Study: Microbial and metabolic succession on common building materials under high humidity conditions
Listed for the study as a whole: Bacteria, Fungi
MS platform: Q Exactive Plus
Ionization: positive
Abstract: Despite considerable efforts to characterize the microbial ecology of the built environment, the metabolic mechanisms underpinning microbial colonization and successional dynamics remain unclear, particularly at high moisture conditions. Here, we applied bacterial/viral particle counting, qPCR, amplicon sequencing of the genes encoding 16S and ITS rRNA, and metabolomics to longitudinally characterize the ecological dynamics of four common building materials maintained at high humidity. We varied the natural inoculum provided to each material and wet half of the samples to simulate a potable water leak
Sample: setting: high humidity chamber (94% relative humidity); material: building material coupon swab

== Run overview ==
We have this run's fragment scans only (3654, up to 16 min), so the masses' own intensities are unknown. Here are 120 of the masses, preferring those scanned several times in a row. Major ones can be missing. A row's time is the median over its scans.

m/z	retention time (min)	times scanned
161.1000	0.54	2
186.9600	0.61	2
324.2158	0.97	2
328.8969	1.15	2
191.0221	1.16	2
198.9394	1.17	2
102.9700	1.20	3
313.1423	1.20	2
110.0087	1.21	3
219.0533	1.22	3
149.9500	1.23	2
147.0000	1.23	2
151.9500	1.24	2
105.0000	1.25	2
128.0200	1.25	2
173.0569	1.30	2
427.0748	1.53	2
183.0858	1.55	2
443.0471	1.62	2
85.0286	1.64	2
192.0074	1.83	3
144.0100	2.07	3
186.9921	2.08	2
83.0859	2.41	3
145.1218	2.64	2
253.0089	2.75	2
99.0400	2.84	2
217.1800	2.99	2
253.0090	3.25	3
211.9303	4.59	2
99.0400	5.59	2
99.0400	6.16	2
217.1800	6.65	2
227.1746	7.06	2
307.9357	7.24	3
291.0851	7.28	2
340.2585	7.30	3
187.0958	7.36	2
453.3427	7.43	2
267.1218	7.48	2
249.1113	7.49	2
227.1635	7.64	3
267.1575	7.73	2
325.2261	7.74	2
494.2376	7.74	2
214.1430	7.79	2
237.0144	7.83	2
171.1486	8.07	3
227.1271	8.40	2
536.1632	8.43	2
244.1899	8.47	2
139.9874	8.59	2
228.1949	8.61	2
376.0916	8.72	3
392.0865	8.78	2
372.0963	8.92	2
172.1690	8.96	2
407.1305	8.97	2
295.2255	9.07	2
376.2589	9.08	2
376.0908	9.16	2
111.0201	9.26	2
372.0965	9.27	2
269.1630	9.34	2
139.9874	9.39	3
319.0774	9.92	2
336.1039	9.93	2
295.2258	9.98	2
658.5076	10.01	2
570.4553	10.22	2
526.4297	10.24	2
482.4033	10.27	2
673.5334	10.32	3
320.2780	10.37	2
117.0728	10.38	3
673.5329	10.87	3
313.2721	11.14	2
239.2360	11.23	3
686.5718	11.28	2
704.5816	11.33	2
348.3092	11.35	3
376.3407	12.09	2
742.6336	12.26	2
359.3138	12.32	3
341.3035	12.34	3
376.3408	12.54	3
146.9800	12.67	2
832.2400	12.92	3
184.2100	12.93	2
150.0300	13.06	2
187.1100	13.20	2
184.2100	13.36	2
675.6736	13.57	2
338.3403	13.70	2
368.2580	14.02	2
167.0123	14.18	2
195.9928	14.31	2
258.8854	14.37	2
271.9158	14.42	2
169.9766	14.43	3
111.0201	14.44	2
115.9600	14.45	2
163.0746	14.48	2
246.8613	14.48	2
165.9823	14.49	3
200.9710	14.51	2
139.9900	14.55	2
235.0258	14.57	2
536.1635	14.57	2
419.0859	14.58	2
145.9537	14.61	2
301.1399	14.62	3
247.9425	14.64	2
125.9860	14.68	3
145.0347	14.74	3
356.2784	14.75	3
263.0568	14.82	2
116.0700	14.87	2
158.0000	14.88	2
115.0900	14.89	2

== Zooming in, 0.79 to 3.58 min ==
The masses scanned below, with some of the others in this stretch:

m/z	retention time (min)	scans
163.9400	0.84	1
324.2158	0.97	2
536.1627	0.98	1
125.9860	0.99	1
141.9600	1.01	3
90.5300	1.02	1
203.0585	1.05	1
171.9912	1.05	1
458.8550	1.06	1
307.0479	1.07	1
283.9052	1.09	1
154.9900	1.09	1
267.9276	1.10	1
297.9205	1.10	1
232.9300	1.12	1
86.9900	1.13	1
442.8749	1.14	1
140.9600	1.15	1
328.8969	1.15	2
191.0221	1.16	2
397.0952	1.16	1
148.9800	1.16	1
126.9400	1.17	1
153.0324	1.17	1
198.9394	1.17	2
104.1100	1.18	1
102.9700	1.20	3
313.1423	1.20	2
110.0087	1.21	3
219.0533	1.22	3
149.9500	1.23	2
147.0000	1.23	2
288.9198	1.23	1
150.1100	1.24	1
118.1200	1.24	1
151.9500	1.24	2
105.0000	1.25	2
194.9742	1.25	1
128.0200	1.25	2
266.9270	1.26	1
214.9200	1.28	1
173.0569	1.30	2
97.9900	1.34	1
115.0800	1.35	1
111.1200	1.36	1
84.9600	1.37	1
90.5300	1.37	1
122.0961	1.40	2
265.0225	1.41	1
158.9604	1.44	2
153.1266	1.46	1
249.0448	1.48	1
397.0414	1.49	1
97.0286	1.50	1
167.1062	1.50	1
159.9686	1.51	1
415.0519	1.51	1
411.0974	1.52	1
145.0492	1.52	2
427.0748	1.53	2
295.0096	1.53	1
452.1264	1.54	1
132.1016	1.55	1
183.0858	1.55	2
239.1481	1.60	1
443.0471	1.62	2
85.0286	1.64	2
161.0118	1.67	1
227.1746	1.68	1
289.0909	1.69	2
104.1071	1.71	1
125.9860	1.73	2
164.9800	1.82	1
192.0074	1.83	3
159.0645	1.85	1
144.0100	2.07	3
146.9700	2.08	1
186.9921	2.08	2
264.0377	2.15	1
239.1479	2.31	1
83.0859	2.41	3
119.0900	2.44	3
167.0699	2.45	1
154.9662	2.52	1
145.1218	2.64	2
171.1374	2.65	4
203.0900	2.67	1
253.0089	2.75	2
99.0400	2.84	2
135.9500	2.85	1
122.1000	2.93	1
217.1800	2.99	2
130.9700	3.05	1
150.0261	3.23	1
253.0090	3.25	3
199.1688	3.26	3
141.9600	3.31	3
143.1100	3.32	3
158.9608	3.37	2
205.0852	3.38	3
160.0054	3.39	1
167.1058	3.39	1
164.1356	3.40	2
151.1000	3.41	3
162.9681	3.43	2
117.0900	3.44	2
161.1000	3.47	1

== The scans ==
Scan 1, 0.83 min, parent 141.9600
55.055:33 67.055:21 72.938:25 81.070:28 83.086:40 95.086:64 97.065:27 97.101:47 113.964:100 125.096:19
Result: No formula scored well. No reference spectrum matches.

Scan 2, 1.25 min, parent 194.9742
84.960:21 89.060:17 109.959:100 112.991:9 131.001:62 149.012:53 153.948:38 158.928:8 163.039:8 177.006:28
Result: Likely inorganic or metal-containing ion. A better scan would help confirm this. Confidence 0.78.

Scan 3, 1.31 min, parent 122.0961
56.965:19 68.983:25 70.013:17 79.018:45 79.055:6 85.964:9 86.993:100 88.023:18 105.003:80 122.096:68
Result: Ion formula probably C8H12N+. This spectrum alone may not be enough to confirm it. Much of the strong signal is not assigned to this ion.

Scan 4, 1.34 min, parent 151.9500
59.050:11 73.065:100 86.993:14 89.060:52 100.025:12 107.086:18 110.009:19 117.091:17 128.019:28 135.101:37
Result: No formula scored well. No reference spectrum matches.

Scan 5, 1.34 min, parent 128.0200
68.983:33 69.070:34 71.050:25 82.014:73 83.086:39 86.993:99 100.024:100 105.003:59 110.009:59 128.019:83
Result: Likely magnesium adduct ion: MgC3H6NO3+. Confidence 0.92.

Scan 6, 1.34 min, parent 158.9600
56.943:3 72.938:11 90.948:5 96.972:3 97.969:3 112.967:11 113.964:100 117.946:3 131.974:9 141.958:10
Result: Likely inorganic or metal-containing ion. Confidence 0.80.

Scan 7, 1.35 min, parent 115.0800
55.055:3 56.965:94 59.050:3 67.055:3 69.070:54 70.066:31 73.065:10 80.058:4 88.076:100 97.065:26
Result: No formula scored well. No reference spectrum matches.

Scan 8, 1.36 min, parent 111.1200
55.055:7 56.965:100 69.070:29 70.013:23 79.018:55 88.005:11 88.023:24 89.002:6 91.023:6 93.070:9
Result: No formula scored well. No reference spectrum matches.

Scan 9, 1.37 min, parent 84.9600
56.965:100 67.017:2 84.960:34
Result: Likely inorganic or metal-containing ion. Confidence 0.80.

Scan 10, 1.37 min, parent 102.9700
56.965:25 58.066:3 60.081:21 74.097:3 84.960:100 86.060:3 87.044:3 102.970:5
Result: Precursor loses H2O to 84.960, CH2O2 to 56.965. No formula scored well. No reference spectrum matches.

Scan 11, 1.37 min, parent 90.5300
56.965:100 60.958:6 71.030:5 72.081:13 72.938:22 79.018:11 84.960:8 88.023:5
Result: No formula scored well. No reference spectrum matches.

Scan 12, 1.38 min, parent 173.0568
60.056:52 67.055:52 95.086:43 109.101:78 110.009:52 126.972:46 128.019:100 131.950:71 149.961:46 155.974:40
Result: Small ions: 67.055 C5H7+. No formula scored well. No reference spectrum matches.

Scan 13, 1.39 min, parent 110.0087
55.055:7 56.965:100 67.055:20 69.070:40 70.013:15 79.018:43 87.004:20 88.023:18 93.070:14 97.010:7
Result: No formula scored well. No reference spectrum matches.

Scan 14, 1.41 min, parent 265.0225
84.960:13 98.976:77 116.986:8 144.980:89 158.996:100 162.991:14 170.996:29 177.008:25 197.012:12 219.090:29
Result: Likely calcium adduct ion: CaC7H13O8+. Confidence 0.68.

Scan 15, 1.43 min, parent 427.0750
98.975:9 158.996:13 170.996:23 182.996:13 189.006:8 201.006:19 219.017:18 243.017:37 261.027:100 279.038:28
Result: Likely metal adduct ion. Confidence 0.58.

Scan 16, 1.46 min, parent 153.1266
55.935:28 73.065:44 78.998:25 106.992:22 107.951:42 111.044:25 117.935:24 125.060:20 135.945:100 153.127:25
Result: C10H17O+; most likely C10H16O as [M+H]+. No structure assigned. Much of the strong signal is not assigned to this ion.

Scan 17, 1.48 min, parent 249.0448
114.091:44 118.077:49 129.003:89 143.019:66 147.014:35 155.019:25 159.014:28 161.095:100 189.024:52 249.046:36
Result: Precursor loses C2H4O2 to 189.024. No formula scored well. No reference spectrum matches.

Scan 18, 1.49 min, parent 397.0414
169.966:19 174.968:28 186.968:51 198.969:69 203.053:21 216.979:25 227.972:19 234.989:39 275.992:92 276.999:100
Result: Likely inorganic or metal-containing ion. A better scan would help confirm this. Confidence 0.75.

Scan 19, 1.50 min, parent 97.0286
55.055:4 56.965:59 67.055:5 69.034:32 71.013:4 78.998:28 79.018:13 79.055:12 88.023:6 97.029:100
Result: Ion formula probably C5H5O2+.

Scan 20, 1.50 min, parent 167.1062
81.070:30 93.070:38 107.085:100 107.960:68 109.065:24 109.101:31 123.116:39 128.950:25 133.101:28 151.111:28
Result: C10H15O2+; most likely C10H14O2 as [M+H]+. No structure assigned. Confidence 0.74.
Assigned peaks:
- 81.070: C6H9+ (C4H6O2 lost)
- 93.070: C7H9+ (C3H6O2 lost)
- 107.085: C8H11+ (C2H4O2 lost)
- 109.065: C7H9O+ (C3H6O lost)
- 109.101: C8H13+ (C2H2O2 lost)
- 123.116: C9H15+ (CO2 lost)
Structure candidates for C10H14O2 [M+H]+, most likely first:
- 0.07 Nepetalactone, CC1=COC(=O)C2C(C)CCC12
- 0.04 Wine lactone, CC1=CC2OC(=O)C(C)C2CC1
- 0.89 not listed

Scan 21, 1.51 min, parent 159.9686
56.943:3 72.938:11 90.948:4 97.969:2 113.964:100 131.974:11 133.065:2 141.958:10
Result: Likely inorganic or metal-containing ion. Confidence 0.80.

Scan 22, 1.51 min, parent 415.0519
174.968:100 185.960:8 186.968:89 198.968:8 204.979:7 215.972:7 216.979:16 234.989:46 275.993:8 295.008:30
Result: Likely inorganic or metal-containing ion. Confidence 0.80.

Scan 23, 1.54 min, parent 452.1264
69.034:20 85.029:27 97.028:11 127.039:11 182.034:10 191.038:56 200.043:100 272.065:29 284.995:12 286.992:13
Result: Precursor loses C6H12O6 to 272.065. Small ions: 85.029 C4H5O2+. No formula scored well. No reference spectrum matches.

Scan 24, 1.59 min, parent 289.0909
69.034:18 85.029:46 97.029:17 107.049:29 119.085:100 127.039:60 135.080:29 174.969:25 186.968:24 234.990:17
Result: Composition C12H17O8+; not identified further. Confidence 0.99.
Assigned peaks:
- 69.034: C4H5O+
- 85.029: C4H5O2+
- 97.029: C5H5O2+ (C7H12O6 lost)
- 107.049: C7H7O+ (C5H10O7 lost)
- 119.085: C9H11+ (C3H6O8 lost)
- 127.039: C6H7O3+ (C6H10O5 lost)
- 135.080: C9H11O+ (C3H6O7 lost)

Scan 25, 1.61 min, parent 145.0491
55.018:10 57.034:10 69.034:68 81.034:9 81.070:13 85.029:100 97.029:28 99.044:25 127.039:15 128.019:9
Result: Composition C6H9O4+; not identified further. Confidence 1.00.
Assigned peaks:
- 55.018: C3H3O+ (C3H6O3 lost)
- 57.034: C3H5O+ (C3H4O3 lost)
- 69.034: C4H5O+ (C2H4O3 lost)
- 81.034: C5H5O+ (CH2O2 + H2O lost)
- 85.029: C4H5O2+ (C2H4O2 lost)
- 97.029: C5H5O2+ (CH4O2 lost)
- 99.044: C5H7O2+ (CH2O2 lost)
- 127.039: C6H7O3+ (H2O lost)

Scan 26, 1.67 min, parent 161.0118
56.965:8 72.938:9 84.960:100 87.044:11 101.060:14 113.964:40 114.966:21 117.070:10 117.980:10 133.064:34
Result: Likely inorganic or metal-containing ion. Confidence 0.80.

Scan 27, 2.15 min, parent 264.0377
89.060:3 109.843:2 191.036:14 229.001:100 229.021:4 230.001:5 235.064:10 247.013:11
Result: Precursor loses NH3 to 247.013, H2O + NH3 to 229.001. No formula scored well. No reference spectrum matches.

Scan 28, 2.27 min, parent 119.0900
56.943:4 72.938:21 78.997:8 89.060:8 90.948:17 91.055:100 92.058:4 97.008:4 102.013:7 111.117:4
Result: No formula scored well. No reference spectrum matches.

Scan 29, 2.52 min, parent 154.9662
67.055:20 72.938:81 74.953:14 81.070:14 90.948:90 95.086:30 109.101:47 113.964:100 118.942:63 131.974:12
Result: Likely iron adduct ion: FeC4H5NO2+. Confidence 0.92.

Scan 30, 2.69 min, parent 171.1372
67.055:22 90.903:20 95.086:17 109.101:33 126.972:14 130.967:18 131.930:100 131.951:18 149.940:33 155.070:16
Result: C10H19O2+; most likely C10H18O2 as [M+H]+. No structure assigned. Much of the strong signal is not assigned to this ion.

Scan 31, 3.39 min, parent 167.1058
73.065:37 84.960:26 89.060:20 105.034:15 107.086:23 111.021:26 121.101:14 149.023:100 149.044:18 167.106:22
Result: C10H15O2+; most likely C10H14O2 as [M+H]+. No structure assigned. Much of the strong signal is not assigned to this ion.

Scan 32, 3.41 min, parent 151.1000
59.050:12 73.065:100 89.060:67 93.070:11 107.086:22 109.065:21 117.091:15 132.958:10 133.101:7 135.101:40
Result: Small ions: 107.086 C8H11+, 93.070 C7H9+. No formula scored well. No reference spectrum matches.

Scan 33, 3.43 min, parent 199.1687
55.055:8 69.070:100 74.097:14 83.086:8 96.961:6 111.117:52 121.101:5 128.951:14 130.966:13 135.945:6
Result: C12H23O2+; most likely C12H22O2 as [M+H]+. No structure assigned. Confidence 0.89.
Assigned peaks:
- 55.055: C4H7+ (C8H16O2 lost)
- 69.070: C5H9+ (C7H14O2 lost)
- 83.086: C6H11+ (C6H12O2 lost)
- 111.117: C8H15+ (C4H8O2 lost)
- 121.101: C9H13+

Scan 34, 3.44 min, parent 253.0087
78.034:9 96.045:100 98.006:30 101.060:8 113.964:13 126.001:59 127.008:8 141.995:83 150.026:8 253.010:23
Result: Tentatively Dipyrithione, [O-][n+]1ccccc1SSc1cccc[n+]1[O-] (C10H8N2O2S2, [M+H]+). Confidence 0.66.
Assigned peaks:
- 78.034: C5H4N+ (C5H5NO2S2 lost)
- 96.045: C5H6NO+ (C5H3NOS2 lost)
- 98.006: C4H4NS+ (C6H5NO2S lost)
- 113.964: C3NO2S+ (C7H9NS lost)
- 126.001: C5H4NOS+ (C5H5NOS lost)
- 141.995: C5H4NO2S+ (C5H5NS lost)
- 253.010: precursor
Structure candidates for C10H8N2O2S2 [M+H]+, most likely first:
- 0.66 Dipyrithione, [O-][n+]1ccccc1SSc1cccc[n+]1[O-]
- 0.34 not listed

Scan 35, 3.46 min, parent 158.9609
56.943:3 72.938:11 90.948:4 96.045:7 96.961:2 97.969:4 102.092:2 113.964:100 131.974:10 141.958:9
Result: Likely inorganic or metal-containing ion. Confidence 0.80.

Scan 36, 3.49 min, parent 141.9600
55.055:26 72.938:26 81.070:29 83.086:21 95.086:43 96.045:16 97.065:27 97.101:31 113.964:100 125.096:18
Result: No formula scored well. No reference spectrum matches.

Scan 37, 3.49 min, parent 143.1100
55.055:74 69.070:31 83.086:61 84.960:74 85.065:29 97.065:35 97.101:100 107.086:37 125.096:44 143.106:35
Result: No formula scored well. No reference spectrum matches.

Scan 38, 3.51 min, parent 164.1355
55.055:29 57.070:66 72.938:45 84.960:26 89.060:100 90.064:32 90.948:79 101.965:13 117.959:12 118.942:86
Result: No formula scored well. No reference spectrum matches.

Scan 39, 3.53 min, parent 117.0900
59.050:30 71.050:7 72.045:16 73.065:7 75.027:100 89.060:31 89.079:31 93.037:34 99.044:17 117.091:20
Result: C6H13O2+; most likely C6H12O2 as [M+H]+. No structure assigned. Much of the strong signal is not assigned to this ion.

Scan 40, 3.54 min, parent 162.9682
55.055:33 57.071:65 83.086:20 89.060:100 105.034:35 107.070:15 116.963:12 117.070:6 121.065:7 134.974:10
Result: Precursor loses CO to 134.974, CH2O2 to 116.963. No formula scored well. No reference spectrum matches.

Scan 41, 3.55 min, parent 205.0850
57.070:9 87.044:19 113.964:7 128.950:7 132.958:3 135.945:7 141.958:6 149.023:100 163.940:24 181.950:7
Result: Composition C12H13O3+; not identified further. A better scan would help confirm this. Confidence 0.96.
Assigned peaks:
- 57.070: C4H9+ (C8H4O3 lost)
- 87.044: C4H7O2+ (C8H6O lost)
- 149.023: C8H5O3+ (C4H8 lost)

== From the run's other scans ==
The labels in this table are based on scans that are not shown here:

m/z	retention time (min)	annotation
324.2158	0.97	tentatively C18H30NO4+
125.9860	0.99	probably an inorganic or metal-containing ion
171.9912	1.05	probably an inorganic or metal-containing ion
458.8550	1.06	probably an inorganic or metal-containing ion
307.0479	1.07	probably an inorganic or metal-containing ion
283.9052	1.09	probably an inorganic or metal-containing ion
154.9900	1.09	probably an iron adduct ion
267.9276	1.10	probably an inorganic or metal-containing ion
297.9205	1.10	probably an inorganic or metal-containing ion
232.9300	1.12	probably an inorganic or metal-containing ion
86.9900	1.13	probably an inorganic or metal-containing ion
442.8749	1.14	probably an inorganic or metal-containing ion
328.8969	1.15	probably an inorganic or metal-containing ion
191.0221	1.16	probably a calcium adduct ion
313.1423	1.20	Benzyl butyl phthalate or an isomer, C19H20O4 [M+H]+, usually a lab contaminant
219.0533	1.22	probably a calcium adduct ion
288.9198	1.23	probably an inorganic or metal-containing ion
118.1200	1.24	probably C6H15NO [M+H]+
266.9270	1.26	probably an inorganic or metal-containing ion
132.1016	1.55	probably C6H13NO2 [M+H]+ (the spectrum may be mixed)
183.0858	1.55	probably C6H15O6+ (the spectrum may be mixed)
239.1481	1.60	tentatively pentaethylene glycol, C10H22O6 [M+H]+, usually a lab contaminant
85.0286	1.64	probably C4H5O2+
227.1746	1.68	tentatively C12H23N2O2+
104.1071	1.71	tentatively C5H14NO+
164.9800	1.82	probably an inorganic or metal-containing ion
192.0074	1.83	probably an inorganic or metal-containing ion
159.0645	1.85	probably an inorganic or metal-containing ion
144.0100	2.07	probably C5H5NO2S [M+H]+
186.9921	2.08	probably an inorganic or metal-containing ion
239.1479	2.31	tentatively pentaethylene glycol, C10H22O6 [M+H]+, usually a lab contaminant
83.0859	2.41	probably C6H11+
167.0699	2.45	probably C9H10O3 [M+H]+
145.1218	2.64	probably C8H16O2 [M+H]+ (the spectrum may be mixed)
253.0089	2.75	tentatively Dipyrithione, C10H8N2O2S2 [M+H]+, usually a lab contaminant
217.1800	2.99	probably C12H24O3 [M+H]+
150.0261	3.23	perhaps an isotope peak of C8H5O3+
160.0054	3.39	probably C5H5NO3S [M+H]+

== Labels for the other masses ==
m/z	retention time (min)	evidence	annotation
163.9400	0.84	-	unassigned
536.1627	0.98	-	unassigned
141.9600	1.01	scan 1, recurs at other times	unassigned (perhaps background, or a peak's tail)
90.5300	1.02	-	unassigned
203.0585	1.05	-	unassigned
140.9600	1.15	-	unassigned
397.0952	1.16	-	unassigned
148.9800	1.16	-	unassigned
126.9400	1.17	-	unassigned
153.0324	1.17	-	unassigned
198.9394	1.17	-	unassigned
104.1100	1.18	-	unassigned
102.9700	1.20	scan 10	unassigned
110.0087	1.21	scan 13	unassigned
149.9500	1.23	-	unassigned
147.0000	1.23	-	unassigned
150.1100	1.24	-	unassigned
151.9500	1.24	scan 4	unassigned
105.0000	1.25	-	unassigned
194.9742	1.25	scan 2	probably an inorganic or metal-containing ion
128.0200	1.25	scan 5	probably a magnesium adduct ion
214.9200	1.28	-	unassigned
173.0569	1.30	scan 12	unassigned
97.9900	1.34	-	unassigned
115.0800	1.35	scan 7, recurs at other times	unassigned (perhaps background, or a peak's tail)
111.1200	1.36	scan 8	unassigned
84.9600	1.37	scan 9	probably an inorganic or metal-containing ion
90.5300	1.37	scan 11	unassigned
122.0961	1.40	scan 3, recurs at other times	tentatively C8H12N+ (the spectrum may be mixed) (perhaps background, or a peak's tail)
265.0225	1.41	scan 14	probably a calcium adduct ion
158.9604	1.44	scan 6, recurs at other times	probably an inorganic or metal-containing ion (perhaps background, or a peak's tail)
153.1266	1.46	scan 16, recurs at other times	probably C10H16O [M+H]+ (the spectrum may be mixed) (perhaps background, or a peak's tail)
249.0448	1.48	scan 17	unassigned
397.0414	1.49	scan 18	probably an inorganic or metal-containing ion
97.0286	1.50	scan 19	tentatively C5H5O2+
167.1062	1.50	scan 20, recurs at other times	probably C10H14O2 [M+H]+ (perhaps background, or a peak's tail)
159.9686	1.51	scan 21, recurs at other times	probably an inorganic or metal-containing ion (perhaps background, or a peak's tail)
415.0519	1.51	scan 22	probably an inorganic or metal-containing ion
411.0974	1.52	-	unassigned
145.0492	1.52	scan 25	C6H9O4+
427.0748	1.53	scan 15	probably a metal adduct ion
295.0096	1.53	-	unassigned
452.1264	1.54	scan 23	unassigned
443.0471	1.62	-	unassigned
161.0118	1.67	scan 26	probably an inorganic or metal-containing ion
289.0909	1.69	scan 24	C12H17O8+
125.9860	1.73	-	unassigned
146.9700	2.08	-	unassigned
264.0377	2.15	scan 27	unassigned
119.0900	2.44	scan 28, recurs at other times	unassigned (perhaps background, or a peak's tail)
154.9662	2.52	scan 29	probably an iron adduct ion
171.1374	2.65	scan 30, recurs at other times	probably C10H18O2 [M+H]+ (the spectrum may be mixed) (perhaps background, or a peak's tail)
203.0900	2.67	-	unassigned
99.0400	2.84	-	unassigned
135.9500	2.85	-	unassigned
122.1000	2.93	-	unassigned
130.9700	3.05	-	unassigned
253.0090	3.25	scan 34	tentatively Dipyrithione, C10H8N2O2S2 [M+H]+, usually a lab contaminant
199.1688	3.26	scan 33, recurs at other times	probably C12H22O2 [M+H]+ (perhaps background, or a peak's tail)
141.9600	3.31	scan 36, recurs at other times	unassigned (perhaps background, or a peak's tail)
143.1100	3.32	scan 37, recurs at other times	unassigned (perhaps background, or a peak's tail)
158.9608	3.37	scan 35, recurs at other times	probably an inorganic or metal-containing ion (perhaps background, or a peak's tail)
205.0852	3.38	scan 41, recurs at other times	probably C12H13O3+ (perhaps background, or a peak's tail)
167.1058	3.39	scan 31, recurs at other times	probably C10H14O2 [M+H]+ (the spectrum may be mixed) (perhaps background, or a peak's tail)
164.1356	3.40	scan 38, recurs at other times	unassigned (perhaps background, or a peak's tail)
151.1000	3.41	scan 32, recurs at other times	unassigned (perhaps background, or a peak's tail)
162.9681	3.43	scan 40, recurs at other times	unassigned (perhaps background, or a peak's tail)
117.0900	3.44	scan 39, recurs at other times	probably C6H12O2 [M+H]+ (the spectrum may be mixed) (perhaps background, or a peak's tail)
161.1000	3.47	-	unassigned